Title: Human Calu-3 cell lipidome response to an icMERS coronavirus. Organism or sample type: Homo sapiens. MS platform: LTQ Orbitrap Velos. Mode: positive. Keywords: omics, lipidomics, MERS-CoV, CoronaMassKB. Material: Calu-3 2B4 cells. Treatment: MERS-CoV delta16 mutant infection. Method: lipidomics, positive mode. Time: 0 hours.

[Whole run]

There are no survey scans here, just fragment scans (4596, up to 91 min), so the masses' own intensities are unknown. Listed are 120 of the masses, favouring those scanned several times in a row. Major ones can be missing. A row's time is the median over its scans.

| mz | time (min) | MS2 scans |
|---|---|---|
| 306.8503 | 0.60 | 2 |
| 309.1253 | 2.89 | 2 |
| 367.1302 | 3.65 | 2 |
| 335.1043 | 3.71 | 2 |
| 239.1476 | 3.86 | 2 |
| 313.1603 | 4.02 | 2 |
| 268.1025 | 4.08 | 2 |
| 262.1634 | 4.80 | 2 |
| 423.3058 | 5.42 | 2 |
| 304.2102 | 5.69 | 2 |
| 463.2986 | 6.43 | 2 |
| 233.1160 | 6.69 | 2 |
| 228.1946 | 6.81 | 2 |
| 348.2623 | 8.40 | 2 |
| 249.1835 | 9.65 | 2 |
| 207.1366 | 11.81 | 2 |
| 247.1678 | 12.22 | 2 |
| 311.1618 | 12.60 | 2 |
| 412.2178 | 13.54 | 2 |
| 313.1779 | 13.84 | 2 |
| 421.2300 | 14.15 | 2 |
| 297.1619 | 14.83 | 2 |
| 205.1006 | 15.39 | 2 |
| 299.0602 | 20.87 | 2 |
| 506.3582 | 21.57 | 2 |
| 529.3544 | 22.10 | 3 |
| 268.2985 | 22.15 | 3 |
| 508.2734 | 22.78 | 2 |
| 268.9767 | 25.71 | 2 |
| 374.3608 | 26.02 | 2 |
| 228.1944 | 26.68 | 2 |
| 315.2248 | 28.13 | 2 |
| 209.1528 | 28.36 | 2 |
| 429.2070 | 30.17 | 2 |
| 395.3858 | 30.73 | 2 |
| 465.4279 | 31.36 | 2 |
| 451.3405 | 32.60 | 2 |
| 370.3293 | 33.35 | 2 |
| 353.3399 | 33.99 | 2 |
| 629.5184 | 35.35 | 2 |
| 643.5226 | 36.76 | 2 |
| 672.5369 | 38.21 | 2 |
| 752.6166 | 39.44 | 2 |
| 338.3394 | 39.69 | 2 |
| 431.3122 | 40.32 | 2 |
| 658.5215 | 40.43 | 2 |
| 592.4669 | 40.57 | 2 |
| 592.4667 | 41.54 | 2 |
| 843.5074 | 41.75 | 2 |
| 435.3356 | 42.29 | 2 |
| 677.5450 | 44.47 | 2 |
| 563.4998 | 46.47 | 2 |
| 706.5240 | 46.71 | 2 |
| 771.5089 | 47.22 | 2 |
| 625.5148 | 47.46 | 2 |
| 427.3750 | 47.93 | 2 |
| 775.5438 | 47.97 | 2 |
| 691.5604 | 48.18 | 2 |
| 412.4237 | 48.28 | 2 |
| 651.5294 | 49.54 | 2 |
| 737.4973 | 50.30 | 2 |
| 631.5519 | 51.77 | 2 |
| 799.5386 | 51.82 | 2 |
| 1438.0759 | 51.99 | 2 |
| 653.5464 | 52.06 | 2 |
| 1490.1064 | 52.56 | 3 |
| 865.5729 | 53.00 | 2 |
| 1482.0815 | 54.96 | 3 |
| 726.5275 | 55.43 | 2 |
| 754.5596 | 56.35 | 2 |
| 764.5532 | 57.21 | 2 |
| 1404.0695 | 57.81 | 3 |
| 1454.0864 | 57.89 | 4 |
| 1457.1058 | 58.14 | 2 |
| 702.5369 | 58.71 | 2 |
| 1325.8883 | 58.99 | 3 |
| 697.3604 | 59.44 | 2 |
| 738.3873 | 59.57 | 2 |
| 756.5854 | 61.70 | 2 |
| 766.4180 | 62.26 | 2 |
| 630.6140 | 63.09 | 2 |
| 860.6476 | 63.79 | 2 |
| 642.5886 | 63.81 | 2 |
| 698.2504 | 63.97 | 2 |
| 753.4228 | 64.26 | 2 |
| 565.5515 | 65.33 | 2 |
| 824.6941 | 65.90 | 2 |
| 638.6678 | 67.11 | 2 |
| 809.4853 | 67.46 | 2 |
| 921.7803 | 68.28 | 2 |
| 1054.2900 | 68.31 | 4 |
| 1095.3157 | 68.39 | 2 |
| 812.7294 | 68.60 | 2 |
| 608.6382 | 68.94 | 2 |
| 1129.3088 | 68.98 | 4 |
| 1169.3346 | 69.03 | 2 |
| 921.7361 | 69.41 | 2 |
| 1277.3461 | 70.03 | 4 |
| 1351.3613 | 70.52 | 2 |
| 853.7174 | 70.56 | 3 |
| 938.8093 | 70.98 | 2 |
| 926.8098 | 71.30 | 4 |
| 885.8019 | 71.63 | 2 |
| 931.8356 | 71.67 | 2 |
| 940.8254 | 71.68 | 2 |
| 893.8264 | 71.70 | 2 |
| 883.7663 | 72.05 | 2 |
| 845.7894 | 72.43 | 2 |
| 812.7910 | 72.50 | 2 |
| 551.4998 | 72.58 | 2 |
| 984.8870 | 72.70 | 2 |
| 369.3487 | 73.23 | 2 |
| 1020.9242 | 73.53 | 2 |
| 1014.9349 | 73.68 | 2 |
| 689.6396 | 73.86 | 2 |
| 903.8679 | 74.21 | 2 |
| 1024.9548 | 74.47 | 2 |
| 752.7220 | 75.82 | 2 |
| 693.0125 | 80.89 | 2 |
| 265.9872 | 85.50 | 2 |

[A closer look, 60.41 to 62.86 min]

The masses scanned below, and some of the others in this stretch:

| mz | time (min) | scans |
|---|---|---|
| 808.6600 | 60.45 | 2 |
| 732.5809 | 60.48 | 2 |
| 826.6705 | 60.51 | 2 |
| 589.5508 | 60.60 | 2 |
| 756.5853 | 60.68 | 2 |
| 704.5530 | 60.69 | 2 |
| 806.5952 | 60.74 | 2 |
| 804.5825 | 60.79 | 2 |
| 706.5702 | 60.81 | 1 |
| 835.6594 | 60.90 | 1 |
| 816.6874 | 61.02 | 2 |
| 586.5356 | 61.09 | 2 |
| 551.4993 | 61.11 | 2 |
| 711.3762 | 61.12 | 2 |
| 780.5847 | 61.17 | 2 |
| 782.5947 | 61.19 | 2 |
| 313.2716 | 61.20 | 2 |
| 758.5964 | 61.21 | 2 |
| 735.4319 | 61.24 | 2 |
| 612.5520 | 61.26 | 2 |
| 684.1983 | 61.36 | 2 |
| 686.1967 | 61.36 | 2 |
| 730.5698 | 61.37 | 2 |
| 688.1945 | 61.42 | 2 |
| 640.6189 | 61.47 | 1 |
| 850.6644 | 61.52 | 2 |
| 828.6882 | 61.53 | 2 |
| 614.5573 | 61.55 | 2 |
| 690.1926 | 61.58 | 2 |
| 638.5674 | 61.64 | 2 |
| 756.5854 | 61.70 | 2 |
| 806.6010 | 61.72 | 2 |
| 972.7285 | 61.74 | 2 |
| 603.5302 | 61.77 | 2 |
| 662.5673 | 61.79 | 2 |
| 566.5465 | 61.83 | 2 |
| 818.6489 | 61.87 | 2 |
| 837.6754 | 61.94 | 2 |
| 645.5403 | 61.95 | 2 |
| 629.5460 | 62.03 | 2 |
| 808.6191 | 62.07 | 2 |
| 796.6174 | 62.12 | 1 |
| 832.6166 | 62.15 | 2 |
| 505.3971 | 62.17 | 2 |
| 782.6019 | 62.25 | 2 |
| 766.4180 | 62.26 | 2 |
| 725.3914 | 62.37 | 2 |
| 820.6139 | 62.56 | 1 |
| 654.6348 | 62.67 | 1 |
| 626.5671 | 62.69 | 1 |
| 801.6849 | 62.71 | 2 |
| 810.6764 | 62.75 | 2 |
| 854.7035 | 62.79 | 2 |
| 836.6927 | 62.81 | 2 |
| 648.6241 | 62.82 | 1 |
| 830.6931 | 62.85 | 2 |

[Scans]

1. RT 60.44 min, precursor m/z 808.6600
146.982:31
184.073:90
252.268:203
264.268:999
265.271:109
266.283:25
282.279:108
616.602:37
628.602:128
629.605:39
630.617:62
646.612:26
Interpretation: [M+H]+ of HexCer 18:1;O2/24:2, C48H89NO8 (rule-based lipid annotation). Double-bond positions are not determined.
Peaks: 252.268 C17H34N+; 264.268 C18H34N+; 282.279 C18H36NO+; 628.602 C42H78NO2+; 630.617 C42H80NO2+

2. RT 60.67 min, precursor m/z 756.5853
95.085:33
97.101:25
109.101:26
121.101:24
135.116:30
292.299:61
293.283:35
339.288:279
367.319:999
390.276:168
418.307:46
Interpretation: Composition C43H83NO7P+; not identified further. Estimated probability 0.99. Likely class: Glycerophospholipids.
Peaks: 292.299 C20H38N+; 339.288 C21H39O3+; 367.319 C23H43O3+; 390.276 C20H41NO4P+; 418.307 C22H45NO4P+

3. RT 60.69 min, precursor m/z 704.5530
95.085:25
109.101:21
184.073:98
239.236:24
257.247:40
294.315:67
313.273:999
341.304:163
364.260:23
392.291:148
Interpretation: C39H78NO7P, seen as [M+H]+: PE O-34:1. Sum composition; the individual chains are not resolved.
Peaks: 95.085 C7H11+; 109.101 C8H13+; 184.073 C5H15NO4P+; 239.236 C16H31O+; 257.247 C16H33O2+; 294.315 C20H40N+; 313.273 C19H37O3+; 341.304 C21H41O3+; 392.291 C20H43NO4P+

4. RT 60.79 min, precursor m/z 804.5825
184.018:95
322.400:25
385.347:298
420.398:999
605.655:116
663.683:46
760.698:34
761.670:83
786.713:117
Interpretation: Composition C47H83NO7P+; not identified further. A better scan would help confirm this.

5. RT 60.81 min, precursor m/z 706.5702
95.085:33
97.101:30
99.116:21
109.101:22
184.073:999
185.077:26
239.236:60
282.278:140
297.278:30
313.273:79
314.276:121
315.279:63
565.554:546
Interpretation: Composition C39H81NO7P+; not identified further. Estimated probability 1.00.
Peaks: 184.073 C5H15NO4P+; 239.236 C16H31O+; 282.278 C18H36NO+; 313.273 C19H37O3+; 565.554 C37H73O3+

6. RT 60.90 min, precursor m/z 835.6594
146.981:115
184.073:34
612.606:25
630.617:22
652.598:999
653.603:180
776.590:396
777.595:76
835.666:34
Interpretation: Likely formula C47H93N2O6P ([M+Na]+, ion C47H93N2NaO6P+). Estimated probability 0.96.
Peaks: 146.981 C2H5NaO4P+; 776.590 C44H84NNaO6P+ (C3H9N lost); 835.666 precursor

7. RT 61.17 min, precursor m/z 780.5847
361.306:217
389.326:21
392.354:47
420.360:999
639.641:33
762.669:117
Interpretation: Composition C45H83NO7P+; not identified further. Estimated probability 0.98. Likely class: Glycerophospholipids. A better scan would help confirm this.

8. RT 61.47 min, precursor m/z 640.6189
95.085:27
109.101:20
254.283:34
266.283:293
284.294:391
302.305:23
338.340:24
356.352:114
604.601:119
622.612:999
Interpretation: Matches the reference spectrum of Cer 40:0;O3: C40H81NO4, ion [M+H]+.
Peaks: 95.085 C7H11+; 109.101 C8H13+; 254.283 C17H36N+; 266.283 C18H36N+; 284.294 C18H38NO+; 302.305 C18H40NO2+; 338.340 C22H44NO+; 356.352 C22H46NO2+; 604.601 C40H78NO2+ (2 H2O lost); 622.612 C40H80NO3+ (H2O lost)

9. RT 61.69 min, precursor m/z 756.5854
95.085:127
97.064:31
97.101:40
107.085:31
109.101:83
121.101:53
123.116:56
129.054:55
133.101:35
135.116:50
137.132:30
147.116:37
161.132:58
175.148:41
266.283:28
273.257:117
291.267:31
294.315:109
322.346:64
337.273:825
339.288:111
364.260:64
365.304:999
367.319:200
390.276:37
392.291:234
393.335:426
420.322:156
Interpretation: Composition C43H83NO7P+; not identified further. Estimated probability 1.00.
Peaks: 95.085 C7H11+; 109.101 C8H13+; 121.101 C9H13+; 123.116 C9H15+; 129.054 C6H9O3+; 135.116 C10H15+; 161.132 C12H17+; 175.148 C13H19+; 273.257 C20H33+; 294.315 C20H40N+; 322.346 C22H44N+; 337.273 C21H37O3+; 339.288 C21H39O3+; 364.260 C18H39NO4P+; 365.304 C23H41O3+; 367.319 C23H43O3+; 392.291 C20H43NO4P+; 393.335 C25H45O3+; 420.322 C22H47NO4P+

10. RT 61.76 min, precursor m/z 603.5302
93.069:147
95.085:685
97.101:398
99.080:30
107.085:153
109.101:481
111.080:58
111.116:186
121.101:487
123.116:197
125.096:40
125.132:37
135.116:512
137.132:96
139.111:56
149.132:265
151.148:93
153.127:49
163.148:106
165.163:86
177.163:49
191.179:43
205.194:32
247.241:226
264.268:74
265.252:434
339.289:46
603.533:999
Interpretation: Likely formula C39H72O5 ([M+H-H2O]+, ion C39H71O4+). Estimated probability 0.96.
Peaks: 93.069 C7H9+; 95.085 C7H11+; 97.101 C7H13+; 99.080 C6H11O+; 107.085 C8H11+; 109.101 C8H13+; 111.080 C7H11O+; 111.116 C8H15+; 121.101 C9H13+; 123.116 C9H15+; 125.096 C8H13O+; 125.132 C9H17+; 135.116 C10H15+; 137.132 C10H17+; 139.111 C9H15O+; 149.132 C11H17+; 151.148 C11H19+; 153.127 C10H17O+; 163.148 C12H19+; 165.163 C12H21+; 177.163 C13H21+; 191.179 C14H23+; 205.194 C15H25+; 247.241 C18H31+; 265.252 C18H33O+; 339.289 C21H39O3+; 603.533 precursor

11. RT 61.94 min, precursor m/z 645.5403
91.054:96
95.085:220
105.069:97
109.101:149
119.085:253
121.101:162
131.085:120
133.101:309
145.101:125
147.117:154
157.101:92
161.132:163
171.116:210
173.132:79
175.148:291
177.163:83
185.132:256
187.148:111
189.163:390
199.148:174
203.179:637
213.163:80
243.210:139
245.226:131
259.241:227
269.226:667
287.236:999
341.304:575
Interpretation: Likely formula C41H72O5 ([M+H]+, ion C41H73O5+). Estimated probability 1.00.
Peaks: 91.054 C7H7+; 95.085 C7H11+; 105.069 C8H9+; 109.101 C8H13+; 119.085 C9H11+; 121.101 C9H13+; 131.085 C10H11+; 133.101 C10H13+; 145.101 C11H13+; 147.117 C11H15+; 157.101 C12H13+; 161.132 C12H17+; 171.116 C13H15+; 173.132 C13H17+; 175.148 C13H19+; 177.163 C13H21+; 185.132 C14H17+; 187.148 C14H19+; 189.163 C14H21+; 199.148 C15H19+; 203.179 C15H23+; 213.163 C16H21+; 243.210 C18H27+; 245.226 C18H29+; 259.241 C19H31+; 269.226 C20H29+; 287.236 C20H31O+; 341.304 C21H41O3+

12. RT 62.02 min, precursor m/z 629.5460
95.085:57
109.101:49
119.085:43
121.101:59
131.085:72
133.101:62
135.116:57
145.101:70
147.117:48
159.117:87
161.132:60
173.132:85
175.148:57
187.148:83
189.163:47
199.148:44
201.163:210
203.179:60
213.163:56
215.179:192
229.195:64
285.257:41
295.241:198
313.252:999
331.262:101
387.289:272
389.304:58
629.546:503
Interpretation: Composition C41H73O4+; not identified further. Estimated probability 1.00.
Peaks: 95.085 C7H11+; 109.101 C8H13+; 119.085 C9H11+; 121.101 C9H13+; 131.085 C10H11+; 133.101 C10H13+; 135.116 C10H15+; 145.101 C11H13+; 147.117 C11H15+; 159.117 C12H15+; 161.132 C12H17+; 173.132 C13H17+; 175.148 C13H19+; 187.148 C14H19+; 189.163 C14H21+; 199.148 C15H19+; 201.163 C15H21+; 203.179 C15H23+; 213.163 C16H21+; 215.179 C16H23+; 229.195 C17H25+; 285.257 C21H33+; 295.241 C22H31+; 313.252 C22H33O+; 331.262 C22H35O2+; 387.289 C25H39O3+; 389.304 C25H41O3+; 629.546 precursor

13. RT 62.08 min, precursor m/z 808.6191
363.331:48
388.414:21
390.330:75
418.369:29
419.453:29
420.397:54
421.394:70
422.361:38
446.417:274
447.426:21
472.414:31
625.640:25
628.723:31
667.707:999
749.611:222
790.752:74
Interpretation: Best ion formula, uncertain: C47H87NO7P+. A better scan would help confirm this. Much of the strong signal is not assigned to this ion.

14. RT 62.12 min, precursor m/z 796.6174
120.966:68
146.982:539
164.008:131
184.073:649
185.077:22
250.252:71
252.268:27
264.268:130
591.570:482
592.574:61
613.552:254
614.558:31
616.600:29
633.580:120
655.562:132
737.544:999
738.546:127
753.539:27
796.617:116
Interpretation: Best ion formula, uncertain: C44H88NNaO7P+. Estimated probability 0.80.
Peaks: 146.982 C2H5NaO4P+; 164.008 C2H8NNaO4P+; 250.252 C17H32N+; 264.268 C18H34N+; 591.570 C39H75O3+; 737.544 C41H79NaO7P+ (C3H9N lost); 796.617 precursor

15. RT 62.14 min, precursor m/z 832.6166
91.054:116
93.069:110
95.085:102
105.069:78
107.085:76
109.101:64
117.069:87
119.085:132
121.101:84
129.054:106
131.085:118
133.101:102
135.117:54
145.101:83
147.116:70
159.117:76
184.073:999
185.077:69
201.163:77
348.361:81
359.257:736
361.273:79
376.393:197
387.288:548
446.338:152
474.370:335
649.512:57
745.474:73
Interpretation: Best ion formula, uncertain: C49H87NO7P+. Estimated probability 0.59.
Peaks: 91.054 C7H7+; 93.069 C7H9+; 95.085 C7H11+; 105.069 C8H9+; 107.085 C8H11+; 109.101 C8H13+; 117.069 C9H9+; 119.085 C9H11+; 121.101 C9H13+; 129.054 C6H9O3+; 131.085 C10H11+; 133.101 C10H13+; 135.117 C10H15+; 145.101 C11H13+; 147.116 C11H15+; 159.117 C12H15+; 184.073 C5H15NO4P+; 201.163 C15H21+; 348.361 C24H46N+; 359.257 C23H35O3+; 361.273 C23H37O3+; 376.393 C26H50N+; 387.288 C25H39O3+; 474.370 C26H53NO4P+; 649.512 C36H74O7P+

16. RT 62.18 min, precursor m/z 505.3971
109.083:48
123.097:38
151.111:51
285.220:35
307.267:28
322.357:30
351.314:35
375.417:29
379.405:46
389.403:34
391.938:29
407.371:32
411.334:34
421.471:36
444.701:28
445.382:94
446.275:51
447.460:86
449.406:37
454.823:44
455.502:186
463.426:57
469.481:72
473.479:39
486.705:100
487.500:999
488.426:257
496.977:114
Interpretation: Best ion formula, uncertain: C30H53N2O4+. A better scan would help confirm this.

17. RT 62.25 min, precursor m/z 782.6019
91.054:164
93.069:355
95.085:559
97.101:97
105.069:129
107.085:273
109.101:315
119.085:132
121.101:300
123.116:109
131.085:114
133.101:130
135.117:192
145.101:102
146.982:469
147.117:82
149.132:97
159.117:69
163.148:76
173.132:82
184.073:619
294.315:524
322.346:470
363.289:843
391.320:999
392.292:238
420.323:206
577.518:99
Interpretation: Composition C45H85NO7P+; not identified further. Estimated probability 0.97.
Peaks: 91.054 C7H7+; 93.069 C7H9+; 95.085 C7H11+; 97.101 C7H13+; 105.069 C8H9+; 107.085 C8H11+; 109.101 C8H13+; 119.085 C9H11+; 121.101 C9H13+; 123.116 C9H15+; 131.085 C10H11+; 133.101 C10H13+; 135.117 C10H15+; 145.101 C11H13+; 147.117 C11H15+; 149.132 C11H17+; 159.117 C12H15+; 163.148 C12H19+; 173.132 C13H17+; 184.073 C5H15NO4P+; 294.315 C20H40N+; 322.346 C22H44N+; 363.289 C23H39O3+; 391.320 C25H43O3+; 392.292 C20H43NO4P+; 420.323 C22H47NO4P+; 577.518 C37H69O4+

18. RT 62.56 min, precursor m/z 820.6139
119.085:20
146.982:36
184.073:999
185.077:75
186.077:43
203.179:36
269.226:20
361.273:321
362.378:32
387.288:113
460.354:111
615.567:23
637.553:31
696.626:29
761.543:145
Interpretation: Likely formula C48H86NO7P ([M+H]+, ion C48H87NO7P+). Estimated probability 0.86.
Peaks: 184.073 C5H15NO4P+; 361.273 C23H37O3+; 387.288 C25H39O3+; 460.354 C25H51NO4P+; 761.543 C45H78O7P+ (C3H9N lost)

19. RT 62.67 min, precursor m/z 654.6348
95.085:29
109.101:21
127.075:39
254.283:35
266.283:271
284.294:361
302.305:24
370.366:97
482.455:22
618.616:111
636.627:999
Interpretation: Likely formula C41H83NO4 ([M+H]+, ion C41H84NO4+). Estimated probability 1.00.
Peaks: 266.283 C18H36N+; 284.294 C18H38NO+; 370.366 C23H48NO2+; 618.616 C41H80NO2+ (2 H2O lost); 636.627 C41H82NO3+ (H2O lost)

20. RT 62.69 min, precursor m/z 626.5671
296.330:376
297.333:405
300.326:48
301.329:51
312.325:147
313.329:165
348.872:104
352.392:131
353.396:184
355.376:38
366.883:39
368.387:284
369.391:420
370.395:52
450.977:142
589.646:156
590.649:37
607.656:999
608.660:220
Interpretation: Best ion formula, uncertain: C38H76NO5+. A better scan would help confirm this.

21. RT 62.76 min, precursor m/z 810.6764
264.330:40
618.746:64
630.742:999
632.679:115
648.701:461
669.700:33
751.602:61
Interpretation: Composition C48H92NO8+; not identified further. A better scan would help confirm this. Much of the strong signal is not assigned to this ion.

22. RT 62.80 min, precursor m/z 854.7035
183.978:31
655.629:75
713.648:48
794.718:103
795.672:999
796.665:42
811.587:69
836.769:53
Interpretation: Best ion formula, uncertain: C50H96NO9+. Another ion of the same compound would help confirm this. Estimated probability 0.67.
Peaks: 795.672 C48H91O8+ (C2H5NO lost); 796.665 C47H90NO8+ (C3H6O lost)

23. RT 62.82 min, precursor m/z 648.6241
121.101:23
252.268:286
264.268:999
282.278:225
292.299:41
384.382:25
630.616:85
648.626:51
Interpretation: The fragments point to ceramide: Cer 18:1;O2/24:1, C42H81NO3, [M+H]+. Double-bond positions are not determined.
Peaks: 252.268 C17H34N+; 264.268 C18H34N+; 282.278 C18H36NO+; 292.299 C20H38N+; 630.616 C42H80NO2+ (H2O lost); 648.626 precursor

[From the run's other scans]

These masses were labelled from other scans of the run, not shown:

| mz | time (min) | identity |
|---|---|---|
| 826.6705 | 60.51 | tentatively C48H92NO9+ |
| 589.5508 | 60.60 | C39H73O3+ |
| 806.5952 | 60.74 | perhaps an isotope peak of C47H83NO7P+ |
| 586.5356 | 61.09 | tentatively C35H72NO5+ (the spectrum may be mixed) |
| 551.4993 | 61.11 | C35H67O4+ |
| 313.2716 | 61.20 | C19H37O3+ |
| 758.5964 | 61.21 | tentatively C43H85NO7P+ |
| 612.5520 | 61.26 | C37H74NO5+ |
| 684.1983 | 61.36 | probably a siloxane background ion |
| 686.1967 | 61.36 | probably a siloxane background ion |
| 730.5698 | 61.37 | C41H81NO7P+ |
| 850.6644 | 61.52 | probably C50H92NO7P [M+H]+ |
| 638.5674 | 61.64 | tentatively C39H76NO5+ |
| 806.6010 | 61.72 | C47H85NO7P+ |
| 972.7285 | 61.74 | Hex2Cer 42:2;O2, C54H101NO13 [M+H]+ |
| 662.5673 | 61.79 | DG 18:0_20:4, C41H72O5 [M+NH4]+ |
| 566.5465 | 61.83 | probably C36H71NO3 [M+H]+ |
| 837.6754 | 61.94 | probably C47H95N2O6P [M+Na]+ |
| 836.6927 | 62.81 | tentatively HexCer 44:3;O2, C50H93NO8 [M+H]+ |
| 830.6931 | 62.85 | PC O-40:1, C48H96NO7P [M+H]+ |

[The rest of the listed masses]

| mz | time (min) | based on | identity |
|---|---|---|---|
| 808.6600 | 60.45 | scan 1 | HexCer 18:1;O2/24:2, C48H89NO8 [M+H]+ |
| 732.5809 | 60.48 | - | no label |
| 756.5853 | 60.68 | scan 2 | C43H83NO7P+ |
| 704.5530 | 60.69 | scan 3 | putatively PE O-34:1, C39H78NO7P [M+H]+ |
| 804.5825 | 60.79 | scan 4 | probably C47H83NO7P+ |
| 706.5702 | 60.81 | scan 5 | C39H81NO7P+ |
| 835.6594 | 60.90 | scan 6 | probably C47H93N2O6P [M+Na]+ |
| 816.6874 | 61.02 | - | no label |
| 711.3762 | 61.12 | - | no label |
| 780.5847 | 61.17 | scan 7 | probably C45H83NO7P+ |
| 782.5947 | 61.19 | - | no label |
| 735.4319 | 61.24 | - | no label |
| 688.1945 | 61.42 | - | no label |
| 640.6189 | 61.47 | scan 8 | putatively Cer 40:0;O3, C40H81NO4 [M+H]+ |
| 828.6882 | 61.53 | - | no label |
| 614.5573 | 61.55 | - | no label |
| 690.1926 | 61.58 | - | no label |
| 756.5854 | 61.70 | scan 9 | C43H83NO7P+ |
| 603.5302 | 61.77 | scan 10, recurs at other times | probably C39H72O5 [M+H-H2O]+ (perhaps background, or a peak's tail) |
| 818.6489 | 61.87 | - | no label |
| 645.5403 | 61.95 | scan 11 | probably C41H72O5 [M+H]+ |
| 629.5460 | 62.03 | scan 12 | C41H73O4+ |
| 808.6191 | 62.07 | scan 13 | tentatively C47H87NO7P+ (the spectrum may be mixed) |
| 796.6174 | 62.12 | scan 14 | tentatively C44H88NNaO7P+ |
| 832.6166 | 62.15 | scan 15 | tentatively C49H87NO7P+ |
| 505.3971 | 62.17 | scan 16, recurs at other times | tentatively C30H53N2O4+ (perhaps background, or a peak's tail) |
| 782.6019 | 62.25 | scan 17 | C45H85NO7P+ |
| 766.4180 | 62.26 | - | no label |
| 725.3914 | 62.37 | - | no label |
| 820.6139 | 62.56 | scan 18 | probably C48H86NO7P [M+H]+ |
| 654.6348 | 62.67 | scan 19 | probably C41H83NO4 [M+H]+ |
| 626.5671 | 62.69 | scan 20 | tentatively C38H76NO5+ |
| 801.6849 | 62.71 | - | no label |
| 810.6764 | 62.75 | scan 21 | probably C48H92NO8+ (the spectrum may be mixed) |
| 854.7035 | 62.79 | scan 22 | tentatively C50H96NO9+ |
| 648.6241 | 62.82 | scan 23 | Cer 18:1;O2/24:1, C42H81NO3 [M+H]+ |